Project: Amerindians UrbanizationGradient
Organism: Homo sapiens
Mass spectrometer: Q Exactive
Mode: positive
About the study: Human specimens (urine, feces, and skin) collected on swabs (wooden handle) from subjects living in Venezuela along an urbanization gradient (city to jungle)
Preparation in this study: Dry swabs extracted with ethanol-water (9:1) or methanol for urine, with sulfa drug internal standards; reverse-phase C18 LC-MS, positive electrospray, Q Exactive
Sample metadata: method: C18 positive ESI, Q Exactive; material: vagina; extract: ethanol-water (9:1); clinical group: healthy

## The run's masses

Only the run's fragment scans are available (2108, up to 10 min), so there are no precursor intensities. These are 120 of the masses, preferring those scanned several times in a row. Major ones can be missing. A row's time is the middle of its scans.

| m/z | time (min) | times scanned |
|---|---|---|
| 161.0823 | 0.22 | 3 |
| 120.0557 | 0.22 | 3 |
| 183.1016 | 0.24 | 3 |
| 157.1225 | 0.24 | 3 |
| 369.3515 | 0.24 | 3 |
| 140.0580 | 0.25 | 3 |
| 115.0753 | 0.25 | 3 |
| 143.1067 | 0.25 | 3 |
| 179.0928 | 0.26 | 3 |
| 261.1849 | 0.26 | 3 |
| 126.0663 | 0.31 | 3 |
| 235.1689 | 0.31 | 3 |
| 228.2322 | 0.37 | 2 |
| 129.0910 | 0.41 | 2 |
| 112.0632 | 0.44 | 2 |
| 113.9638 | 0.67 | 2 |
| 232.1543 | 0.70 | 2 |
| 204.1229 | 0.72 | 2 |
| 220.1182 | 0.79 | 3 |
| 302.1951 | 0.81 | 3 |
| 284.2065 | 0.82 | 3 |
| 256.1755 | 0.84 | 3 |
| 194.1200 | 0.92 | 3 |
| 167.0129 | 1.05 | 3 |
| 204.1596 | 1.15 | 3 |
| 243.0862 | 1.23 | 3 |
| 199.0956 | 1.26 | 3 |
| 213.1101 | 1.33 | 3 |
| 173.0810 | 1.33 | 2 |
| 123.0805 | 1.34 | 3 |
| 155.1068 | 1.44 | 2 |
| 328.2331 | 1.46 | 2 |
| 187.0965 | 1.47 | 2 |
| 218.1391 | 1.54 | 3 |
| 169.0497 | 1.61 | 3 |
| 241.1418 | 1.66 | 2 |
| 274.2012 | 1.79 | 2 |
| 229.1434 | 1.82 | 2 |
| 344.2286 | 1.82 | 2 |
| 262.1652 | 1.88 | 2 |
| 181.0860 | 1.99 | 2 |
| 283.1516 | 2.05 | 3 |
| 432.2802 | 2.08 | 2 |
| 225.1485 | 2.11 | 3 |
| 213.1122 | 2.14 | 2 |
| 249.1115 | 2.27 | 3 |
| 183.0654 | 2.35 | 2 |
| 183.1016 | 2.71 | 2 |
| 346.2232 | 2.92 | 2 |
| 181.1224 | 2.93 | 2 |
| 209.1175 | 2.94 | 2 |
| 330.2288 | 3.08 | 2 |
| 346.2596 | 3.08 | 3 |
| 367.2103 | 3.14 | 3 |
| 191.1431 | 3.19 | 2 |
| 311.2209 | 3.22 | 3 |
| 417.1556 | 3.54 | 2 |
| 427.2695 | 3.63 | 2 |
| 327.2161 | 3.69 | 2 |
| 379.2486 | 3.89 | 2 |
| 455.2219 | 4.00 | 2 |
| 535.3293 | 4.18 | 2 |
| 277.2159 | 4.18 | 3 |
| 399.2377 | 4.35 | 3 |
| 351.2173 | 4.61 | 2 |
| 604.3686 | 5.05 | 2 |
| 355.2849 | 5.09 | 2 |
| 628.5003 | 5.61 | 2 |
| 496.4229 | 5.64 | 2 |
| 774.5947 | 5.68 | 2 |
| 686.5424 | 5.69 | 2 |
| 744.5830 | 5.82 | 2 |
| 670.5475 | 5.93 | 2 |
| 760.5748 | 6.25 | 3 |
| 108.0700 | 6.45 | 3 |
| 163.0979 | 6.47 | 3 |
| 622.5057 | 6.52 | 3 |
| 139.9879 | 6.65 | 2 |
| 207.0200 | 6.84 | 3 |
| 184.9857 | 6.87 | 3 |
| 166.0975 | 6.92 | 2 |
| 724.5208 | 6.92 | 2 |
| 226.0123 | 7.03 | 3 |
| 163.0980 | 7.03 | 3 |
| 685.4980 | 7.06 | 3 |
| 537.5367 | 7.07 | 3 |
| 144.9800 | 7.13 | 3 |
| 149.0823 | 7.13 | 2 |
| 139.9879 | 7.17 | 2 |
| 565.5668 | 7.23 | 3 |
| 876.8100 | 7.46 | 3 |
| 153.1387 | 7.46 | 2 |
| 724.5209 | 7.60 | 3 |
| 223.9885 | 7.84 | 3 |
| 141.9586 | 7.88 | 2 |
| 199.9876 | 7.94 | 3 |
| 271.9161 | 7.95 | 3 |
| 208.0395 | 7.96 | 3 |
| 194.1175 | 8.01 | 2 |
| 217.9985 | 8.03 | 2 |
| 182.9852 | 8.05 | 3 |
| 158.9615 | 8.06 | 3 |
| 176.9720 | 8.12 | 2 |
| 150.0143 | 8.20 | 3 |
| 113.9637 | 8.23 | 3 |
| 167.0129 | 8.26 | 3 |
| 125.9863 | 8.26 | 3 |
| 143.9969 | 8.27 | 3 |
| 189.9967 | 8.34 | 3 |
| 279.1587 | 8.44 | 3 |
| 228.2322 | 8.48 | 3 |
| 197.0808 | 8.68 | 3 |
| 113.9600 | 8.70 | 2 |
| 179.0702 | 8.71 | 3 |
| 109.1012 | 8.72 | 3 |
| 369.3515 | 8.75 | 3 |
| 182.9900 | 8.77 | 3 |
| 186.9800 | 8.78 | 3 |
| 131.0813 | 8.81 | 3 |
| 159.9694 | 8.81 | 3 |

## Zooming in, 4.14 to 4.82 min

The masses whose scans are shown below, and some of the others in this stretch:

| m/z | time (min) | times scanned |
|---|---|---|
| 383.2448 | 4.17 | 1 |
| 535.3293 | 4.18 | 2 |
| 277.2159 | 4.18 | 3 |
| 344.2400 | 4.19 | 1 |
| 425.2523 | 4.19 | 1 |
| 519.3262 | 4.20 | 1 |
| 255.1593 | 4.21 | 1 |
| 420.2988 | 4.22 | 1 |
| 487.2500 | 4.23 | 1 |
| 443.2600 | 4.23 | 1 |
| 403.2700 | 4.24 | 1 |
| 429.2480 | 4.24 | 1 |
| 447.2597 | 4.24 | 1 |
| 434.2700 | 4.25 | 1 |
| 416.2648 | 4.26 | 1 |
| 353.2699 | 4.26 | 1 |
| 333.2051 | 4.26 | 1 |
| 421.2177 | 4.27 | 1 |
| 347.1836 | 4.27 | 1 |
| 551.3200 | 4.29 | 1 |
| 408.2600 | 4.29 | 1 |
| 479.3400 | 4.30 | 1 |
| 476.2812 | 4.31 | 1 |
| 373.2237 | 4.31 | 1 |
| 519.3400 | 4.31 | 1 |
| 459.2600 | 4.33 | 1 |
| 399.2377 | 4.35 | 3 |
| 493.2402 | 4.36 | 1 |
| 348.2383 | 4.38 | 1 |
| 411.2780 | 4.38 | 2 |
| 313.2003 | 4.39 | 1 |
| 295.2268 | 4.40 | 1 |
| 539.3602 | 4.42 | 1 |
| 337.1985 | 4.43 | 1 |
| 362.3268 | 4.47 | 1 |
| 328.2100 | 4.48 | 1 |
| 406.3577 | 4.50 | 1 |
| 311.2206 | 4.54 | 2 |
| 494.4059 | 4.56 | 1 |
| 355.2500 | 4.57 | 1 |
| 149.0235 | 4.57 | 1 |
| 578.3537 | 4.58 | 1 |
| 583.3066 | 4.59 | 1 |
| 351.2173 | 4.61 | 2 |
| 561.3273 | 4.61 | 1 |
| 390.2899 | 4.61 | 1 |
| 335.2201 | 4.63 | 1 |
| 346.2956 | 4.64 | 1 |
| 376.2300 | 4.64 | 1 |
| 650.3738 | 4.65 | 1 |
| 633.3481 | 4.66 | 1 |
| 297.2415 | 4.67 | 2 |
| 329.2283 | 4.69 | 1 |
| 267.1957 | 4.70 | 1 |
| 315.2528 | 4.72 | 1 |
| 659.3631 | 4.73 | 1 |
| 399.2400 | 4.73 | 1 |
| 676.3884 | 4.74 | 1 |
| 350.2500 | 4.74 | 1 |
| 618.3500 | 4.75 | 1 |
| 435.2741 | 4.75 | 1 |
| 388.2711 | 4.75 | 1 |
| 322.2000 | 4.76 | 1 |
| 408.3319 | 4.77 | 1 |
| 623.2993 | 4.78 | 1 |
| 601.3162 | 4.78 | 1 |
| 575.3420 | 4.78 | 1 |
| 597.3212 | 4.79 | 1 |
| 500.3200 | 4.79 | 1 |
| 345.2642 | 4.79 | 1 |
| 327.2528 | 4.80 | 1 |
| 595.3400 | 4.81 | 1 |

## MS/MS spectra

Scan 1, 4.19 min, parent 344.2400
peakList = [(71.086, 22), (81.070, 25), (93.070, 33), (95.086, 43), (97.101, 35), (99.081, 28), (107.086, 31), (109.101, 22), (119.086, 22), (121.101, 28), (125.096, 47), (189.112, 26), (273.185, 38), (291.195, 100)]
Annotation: Low-mass fragments fit 107.086 C8H11+, 99.081 C6H11O+, 97.101 C7H13+, 95.086 C7H11+, 93.070 C7H9+. Formula: undetermined. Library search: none.

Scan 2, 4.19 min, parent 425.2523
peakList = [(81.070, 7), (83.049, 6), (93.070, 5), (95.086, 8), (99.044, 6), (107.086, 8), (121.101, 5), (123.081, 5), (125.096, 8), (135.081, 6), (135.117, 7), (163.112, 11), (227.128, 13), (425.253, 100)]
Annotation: Tentative composition C21H38NaO7+. A better scan would help confirm this. Confidence 0.73.

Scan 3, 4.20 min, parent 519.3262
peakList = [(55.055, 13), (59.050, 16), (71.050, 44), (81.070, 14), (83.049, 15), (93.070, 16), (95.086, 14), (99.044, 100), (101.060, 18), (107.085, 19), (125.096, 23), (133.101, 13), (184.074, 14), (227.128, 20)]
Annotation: Low-mass fragments fit 107.085 C8H11+, 101.060 C5H9O2+, 99.044 C5H7O2+, 71.050 C4H7O+, 59.050 C3H7O+. Ranked ion formulas (unconfirmed): C29H47N2O4S+, score 0.12. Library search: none.

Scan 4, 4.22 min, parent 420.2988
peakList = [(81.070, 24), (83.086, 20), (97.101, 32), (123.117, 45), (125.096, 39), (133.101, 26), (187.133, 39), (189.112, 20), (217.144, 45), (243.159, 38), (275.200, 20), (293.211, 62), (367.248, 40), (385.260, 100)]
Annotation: Low-mass fragments fit 123.117 C9H15+, 97.101 C7H13+, 83.086 C6H11+, 81.070 C6H9+. Formula: undetermined. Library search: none.

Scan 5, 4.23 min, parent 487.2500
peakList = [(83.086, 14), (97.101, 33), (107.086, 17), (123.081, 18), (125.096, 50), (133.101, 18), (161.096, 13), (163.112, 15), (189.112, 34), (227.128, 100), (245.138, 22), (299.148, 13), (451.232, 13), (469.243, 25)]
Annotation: Ranked ion formulas (unconfirmed): C28H39O5S+, score 0.55; C22H40NaO10+, score 0.30. Under C28H39O5S+: assigned product ions: 469.243 C28H37O4S+, 227.128 C12H19O4+, 189.112 C9H17O4+, 97.101 C7H13+. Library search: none.

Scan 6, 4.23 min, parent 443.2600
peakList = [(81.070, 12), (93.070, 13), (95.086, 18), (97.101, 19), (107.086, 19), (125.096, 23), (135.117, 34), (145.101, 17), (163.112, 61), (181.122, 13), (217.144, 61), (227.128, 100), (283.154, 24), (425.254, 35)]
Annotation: Low-mass fragments fit 163.112 C11H15O+, 135.117 C10H15+, 107.086 C8H11+, 97.101 C7H13+, 95.086 C7H11+. Ranked ion formulas (unconfirmed): C18H39N2O10+, score 0.10. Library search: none.

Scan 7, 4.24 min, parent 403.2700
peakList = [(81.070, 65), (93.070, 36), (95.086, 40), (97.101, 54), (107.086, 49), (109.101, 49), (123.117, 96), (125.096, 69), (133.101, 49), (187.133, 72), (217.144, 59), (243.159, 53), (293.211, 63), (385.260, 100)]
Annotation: Mass differences fit H2O to 385.260. Tentative composition C21H39O7+. Another ion of the same compound would help confirm this. Confidence 0.74.

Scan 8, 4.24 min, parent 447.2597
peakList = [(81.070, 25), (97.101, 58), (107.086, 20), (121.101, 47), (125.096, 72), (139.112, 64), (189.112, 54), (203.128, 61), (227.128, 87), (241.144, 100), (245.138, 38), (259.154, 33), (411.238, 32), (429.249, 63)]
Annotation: Mass differences fit H2O to 429.249, 2 H2O to 411.238. Assigned ions: 429.249 C22H37O8+, 241.144 C13H21O4+, 227.128 C12H19O4+, 139.112 C9H15O+. Tentative composition C22H39O9+.

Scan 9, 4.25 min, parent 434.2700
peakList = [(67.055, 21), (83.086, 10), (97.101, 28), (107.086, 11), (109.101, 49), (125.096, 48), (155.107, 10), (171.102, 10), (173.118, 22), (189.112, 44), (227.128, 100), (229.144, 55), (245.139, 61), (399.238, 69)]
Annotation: Low-mass fragments fit 173.118 C9H17O3+, 109.101 C8H13+, 107.086 C8H11+, 97.101 C7H13+, 67.055 C5H7+. Formula: undetermined. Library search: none.

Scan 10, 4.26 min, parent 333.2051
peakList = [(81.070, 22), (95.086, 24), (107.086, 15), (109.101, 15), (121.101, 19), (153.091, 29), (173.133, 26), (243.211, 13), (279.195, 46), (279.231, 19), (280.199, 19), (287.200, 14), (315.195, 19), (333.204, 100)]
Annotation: Mass differences fit H2O to 315.195, CH2O2 to 287.200. Ranked ion formulas (unconfirmed): C20H29O4+, score 0.89. Under C20H29O4+: peaks explained: 279.195 C17H27O3+, 173.133 C13H17+, 153.091 C9H13O2+, 95.086 C7H11+. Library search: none. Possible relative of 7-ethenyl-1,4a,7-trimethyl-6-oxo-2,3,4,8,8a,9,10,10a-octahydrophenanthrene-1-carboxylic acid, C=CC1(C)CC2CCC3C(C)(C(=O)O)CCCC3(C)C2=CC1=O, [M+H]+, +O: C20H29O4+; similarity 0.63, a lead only.

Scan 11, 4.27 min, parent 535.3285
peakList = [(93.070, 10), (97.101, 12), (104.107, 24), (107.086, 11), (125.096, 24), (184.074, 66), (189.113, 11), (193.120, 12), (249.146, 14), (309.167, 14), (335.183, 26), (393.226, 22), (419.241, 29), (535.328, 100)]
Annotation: Low-mass fragments fit 107.086 C8H11+, 104.107 C5H14NO+, 97.101 C7H13+, 93.070 C7H9+. Formula: undetermined. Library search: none.

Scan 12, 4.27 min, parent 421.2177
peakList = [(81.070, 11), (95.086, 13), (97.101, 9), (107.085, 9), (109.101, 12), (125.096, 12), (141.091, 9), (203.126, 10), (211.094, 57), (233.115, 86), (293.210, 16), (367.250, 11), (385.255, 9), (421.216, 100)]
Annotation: Low-mass fragments fit 109.101 C8H13+, 107.085 C8H11+, 97.101 C7H13+, 95.086 C7H11+, 81.070 C6H9+. Formula: undetermined. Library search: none.

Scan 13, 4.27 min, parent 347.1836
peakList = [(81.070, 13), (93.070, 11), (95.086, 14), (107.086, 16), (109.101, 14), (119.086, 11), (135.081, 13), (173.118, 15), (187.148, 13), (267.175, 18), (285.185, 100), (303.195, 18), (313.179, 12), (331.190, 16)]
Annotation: Tentative composition C20H27O5+. A better scan would help confirm this. Confidence 0.79.
Ranked candidates for C20H26O5 [M+H]+:
- 17-hydroxyjolkinolide B, CC1(C)CCCC2(C)C1CCC13OC1C1=C(CO)C(=O)OC14OC4C23 0.10
- CC1CC12C(=O)OC(=O)C1=C(C(=O)CC3C(C)(C)CCCC13C)C2O 0.05
- something else 0.85

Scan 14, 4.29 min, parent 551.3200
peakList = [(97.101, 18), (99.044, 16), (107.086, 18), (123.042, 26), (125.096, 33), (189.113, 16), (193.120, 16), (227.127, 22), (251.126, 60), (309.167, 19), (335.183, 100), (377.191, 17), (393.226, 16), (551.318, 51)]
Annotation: Low-mass fragments fit 107.086 C8H11+, 99.044 C5H7O2+, 97.101 C7H13+. Ranked ion formulas (unconfirmed): C28H48NaO9+, score 0.12. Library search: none.

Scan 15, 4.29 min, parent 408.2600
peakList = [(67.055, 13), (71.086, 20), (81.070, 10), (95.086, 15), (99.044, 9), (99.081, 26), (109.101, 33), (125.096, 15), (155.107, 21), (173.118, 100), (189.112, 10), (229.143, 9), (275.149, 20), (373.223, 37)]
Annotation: Mass differences fit H2O + NH3 to 373.223. Fragment formulas: 373.223 C19H33O7+, 173.118 C9H17O3+. Tentative composition C19H38NO8+. Confidence 0.56.

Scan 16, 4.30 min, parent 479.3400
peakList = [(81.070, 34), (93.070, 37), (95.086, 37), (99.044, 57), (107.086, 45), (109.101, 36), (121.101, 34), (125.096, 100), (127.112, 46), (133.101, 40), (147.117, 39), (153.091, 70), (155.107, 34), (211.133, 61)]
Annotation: Low-mass fragments fit 147.117 C11H15+, 127.112 C8H15O+, 107.086 C8H11+, 99.044 C5H7O2+, 93.070 C7H9+. Ranked ion formulas (unconfirmed): C25H51O6S+, score 0.28. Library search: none.

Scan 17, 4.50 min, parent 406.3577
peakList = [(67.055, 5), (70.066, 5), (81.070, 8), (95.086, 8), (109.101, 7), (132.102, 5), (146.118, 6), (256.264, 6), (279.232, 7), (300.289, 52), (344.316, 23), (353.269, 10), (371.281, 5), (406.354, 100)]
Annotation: Low-mass fragments fit 146.118 C7H16NO2+, 109.101 C8H13+, 95.086 C7H11+, 81.070 C6H9+, 67.055 C5H7+. Formula: undetermined. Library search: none.

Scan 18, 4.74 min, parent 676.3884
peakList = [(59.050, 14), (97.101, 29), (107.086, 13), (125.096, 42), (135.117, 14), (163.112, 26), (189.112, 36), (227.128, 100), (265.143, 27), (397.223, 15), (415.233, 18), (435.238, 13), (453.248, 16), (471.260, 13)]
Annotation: Tentative composition C33H58NO13+. A better scan would help confirm this. Confidence 0.73.

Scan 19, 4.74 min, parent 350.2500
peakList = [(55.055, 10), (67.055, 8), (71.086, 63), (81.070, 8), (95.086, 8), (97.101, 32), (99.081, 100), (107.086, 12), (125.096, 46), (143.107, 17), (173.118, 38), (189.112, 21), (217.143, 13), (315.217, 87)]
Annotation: Low-mass fragments fit 143.107 C8H15O2+, 107.086 C8H11+, 99.081 C6H11O+, 97.101 C7H13+, 71.086 C5H11+. Formula: undetermined. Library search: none.

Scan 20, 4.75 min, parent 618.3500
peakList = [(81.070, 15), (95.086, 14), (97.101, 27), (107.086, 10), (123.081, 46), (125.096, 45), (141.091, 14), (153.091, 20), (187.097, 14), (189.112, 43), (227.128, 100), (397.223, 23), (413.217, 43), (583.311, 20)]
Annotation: Low-mass fragments fit 141.091 C8H13O2+, 107.086 C8H11+, 97.101 C7H13+, 95.086 C7H11+, 81.070 C6H9+. Ranked ion formulas (unconfirmed): C30H52NO12+, score 0.26. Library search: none.

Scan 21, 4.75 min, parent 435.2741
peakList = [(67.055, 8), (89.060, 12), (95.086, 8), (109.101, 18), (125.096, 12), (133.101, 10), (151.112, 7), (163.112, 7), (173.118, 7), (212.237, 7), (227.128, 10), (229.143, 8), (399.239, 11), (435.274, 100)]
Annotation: Tentative composition C25H39O6+. The call may need more than this one scan. Confidence 0.61.

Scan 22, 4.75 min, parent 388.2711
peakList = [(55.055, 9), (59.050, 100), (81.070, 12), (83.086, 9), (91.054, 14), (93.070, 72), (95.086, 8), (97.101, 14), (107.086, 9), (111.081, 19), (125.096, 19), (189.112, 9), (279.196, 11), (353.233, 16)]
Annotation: Mass differences fit H2O + NH3 to 353.233. Assigned ions: 111.081 C7H11O+, 93.070 C7H9+, 59.050 C3H7O+. Ion C20H38NO6+, likely [M+NH4]+ of C20H34O6; structure open. Confidence 0.84.

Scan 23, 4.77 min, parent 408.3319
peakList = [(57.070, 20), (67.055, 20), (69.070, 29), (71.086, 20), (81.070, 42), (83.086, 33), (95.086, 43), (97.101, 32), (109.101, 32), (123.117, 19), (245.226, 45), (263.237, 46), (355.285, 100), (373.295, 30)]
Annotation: Mass differences fit H2O + NH3 to 373.295. Ion C21H46NO6+, likely [M+NH4]+ of C21H42O6; structure open. A better scan would help confirm this. Confidence 0.90.

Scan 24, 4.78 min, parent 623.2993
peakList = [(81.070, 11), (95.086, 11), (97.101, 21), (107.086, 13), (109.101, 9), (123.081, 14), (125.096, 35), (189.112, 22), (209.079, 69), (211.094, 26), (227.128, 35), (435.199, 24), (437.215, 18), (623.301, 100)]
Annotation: Low-mass fragments fit 109.101 C8H13+, 107.086 C8H11+, 97.101 C7H13+, 95.086 C7H11+, 81.070 C6H9+. Formula: undetermined. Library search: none.

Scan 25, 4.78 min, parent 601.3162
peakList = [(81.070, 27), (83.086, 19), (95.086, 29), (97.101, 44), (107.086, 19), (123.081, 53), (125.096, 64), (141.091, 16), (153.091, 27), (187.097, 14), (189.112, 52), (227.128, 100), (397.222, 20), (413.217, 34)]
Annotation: Low-mass fragments fit 107.086 C8H11+, 97.101 C7H13+, 95.086 C7H11+, 83.086 C6H11+, 81.070 C6H9+. Ranked ion formulas (unconfirmed): C37H45O7+, score 0.56. The first would be C37H44O7 as [M+H]+. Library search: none.

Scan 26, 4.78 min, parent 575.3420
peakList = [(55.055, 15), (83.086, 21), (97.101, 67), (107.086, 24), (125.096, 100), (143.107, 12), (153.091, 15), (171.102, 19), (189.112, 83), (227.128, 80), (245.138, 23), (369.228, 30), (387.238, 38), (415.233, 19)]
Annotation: Assigned ions: 227.128 C12H19O4+, 189.112 C9H17O4+. Tentative composition C29H51O11+.

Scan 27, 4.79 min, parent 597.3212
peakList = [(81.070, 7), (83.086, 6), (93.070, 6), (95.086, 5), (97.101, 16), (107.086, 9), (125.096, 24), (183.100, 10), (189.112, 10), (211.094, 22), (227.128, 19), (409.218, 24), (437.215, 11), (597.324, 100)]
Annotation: Peaks explained: 437.215 C21H34NaO8+, 227.128 C12H19O4+, 211.094 C9H16NaO4+, 189.112 C9H17O4+, 183.100 C8H16NaO3+, 97.101 C7H13+. Tentative composition C29H50NaO11+.

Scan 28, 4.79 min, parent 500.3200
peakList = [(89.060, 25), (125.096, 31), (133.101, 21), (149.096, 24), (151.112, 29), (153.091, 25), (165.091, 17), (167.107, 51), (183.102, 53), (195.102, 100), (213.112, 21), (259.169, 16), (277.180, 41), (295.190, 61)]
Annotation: Low-mass fragments fit 151.112 C10H15O+, 149.096 C10H13O+, 89.060 C4H9O2+. Ranked ion formulas (unconfirmed): C26H46NO8+, score 0.21. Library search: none.

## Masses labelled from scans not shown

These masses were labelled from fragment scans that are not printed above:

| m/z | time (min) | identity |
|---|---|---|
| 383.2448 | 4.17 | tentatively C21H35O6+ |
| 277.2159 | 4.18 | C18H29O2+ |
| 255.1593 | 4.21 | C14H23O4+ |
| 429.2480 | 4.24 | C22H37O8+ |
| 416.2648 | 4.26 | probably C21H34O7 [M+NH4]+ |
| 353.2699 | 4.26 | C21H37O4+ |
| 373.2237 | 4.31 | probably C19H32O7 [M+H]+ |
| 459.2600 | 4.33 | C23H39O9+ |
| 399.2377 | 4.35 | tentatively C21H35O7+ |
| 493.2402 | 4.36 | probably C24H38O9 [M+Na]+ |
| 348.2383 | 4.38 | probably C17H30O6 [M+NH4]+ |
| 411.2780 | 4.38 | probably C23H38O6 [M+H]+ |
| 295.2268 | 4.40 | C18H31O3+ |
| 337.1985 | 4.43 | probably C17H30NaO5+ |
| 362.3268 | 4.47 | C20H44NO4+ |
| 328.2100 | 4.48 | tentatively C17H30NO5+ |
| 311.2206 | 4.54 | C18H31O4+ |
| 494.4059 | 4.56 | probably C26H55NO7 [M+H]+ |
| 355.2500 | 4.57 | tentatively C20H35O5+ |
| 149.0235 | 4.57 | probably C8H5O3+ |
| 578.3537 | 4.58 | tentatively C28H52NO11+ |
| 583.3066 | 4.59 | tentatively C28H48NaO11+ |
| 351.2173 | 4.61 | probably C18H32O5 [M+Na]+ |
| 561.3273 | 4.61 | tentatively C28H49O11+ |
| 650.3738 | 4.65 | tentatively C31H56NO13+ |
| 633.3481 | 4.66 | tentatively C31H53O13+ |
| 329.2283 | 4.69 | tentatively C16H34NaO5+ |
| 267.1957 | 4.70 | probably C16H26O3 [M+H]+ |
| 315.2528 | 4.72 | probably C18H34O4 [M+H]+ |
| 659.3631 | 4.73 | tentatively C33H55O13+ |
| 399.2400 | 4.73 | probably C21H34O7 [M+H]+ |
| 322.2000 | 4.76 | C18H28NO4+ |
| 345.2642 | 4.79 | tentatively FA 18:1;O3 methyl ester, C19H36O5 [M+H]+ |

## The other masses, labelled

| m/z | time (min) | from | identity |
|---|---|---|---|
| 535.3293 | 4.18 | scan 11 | not assigned |
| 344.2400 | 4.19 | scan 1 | not assigned |
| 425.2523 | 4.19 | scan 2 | tentatively C21H38NaO7+ |
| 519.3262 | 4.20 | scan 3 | not assigned |
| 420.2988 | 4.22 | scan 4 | not assigned |
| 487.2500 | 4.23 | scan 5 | not assigned |
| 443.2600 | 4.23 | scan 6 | not assigned |
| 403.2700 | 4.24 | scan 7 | tentatively C21H39O7+ |
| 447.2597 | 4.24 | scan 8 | tentatively C22H39O9+ |
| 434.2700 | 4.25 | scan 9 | not assigned |
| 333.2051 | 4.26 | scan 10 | not assigned |
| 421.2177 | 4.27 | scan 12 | not assigned |
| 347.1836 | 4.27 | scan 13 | tentatively C20H27O5+ |
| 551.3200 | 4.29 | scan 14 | not assigned |
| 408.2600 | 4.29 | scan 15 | tentatively C19H38NO8+ |
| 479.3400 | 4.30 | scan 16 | not assigned |
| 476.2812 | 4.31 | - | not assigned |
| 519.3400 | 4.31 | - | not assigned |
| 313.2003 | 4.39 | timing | probably [M+H-H2O]+ of the molecule that gives 348.2383 (C17H30O6) |
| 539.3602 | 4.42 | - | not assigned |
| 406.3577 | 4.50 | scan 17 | not assigned |
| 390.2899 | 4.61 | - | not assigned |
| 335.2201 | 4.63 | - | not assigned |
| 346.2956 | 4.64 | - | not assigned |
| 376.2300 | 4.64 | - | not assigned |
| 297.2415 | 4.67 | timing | probably [M+H-H2O]+ of the molecule that gives 315.2528 (C18H34O4) |
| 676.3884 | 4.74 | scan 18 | tentatively C33H58NO13+ |
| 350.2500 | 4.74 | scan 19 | not assigned |
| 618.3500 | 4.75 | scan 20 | not assigned |
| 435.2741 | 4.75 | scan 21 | tentatively C25H39O6+ |
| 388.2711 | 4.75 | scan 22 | probably C20H34O6 [M+NH4]+ |
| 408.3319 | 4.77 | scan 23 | probably C21H42O6 [M+NH4]+ |
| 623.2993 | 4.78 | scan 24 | not assigned |
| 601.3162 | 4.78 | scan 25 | not assigned |
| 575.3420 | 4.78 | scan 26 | tentatively C29H51O11+ |
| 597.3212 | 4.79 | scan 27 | tentatively C29H50NaO11+ |
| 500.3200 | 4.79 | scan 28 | not assigned |
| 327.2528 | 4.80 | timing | probably [M+H-H2O]+ of the molecule that gives 345.2642 (tentatively FA 18:1;O3 methyl ester) |
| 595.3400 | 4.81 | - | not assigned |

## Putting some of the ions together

- At 4.38 min, 2 masses probably come from one molecule, C17H30O6: 348.2383 [M+NH4]+ and 313.2003 [M+H-H2O]+.
- At 4.72 min, 2 masses probably come from one molecule, C18H34O4: 315.2528 [M+H]+ and 297.2415 [M+H-H2O]+.
- At 4.79 min, 2 masses probably come from one molecule, tentatively FA 18:1;O3 methyl ester (C19H36O5): 345.2642 [M+H]+ and 327.2528 [M+H-H2O]+.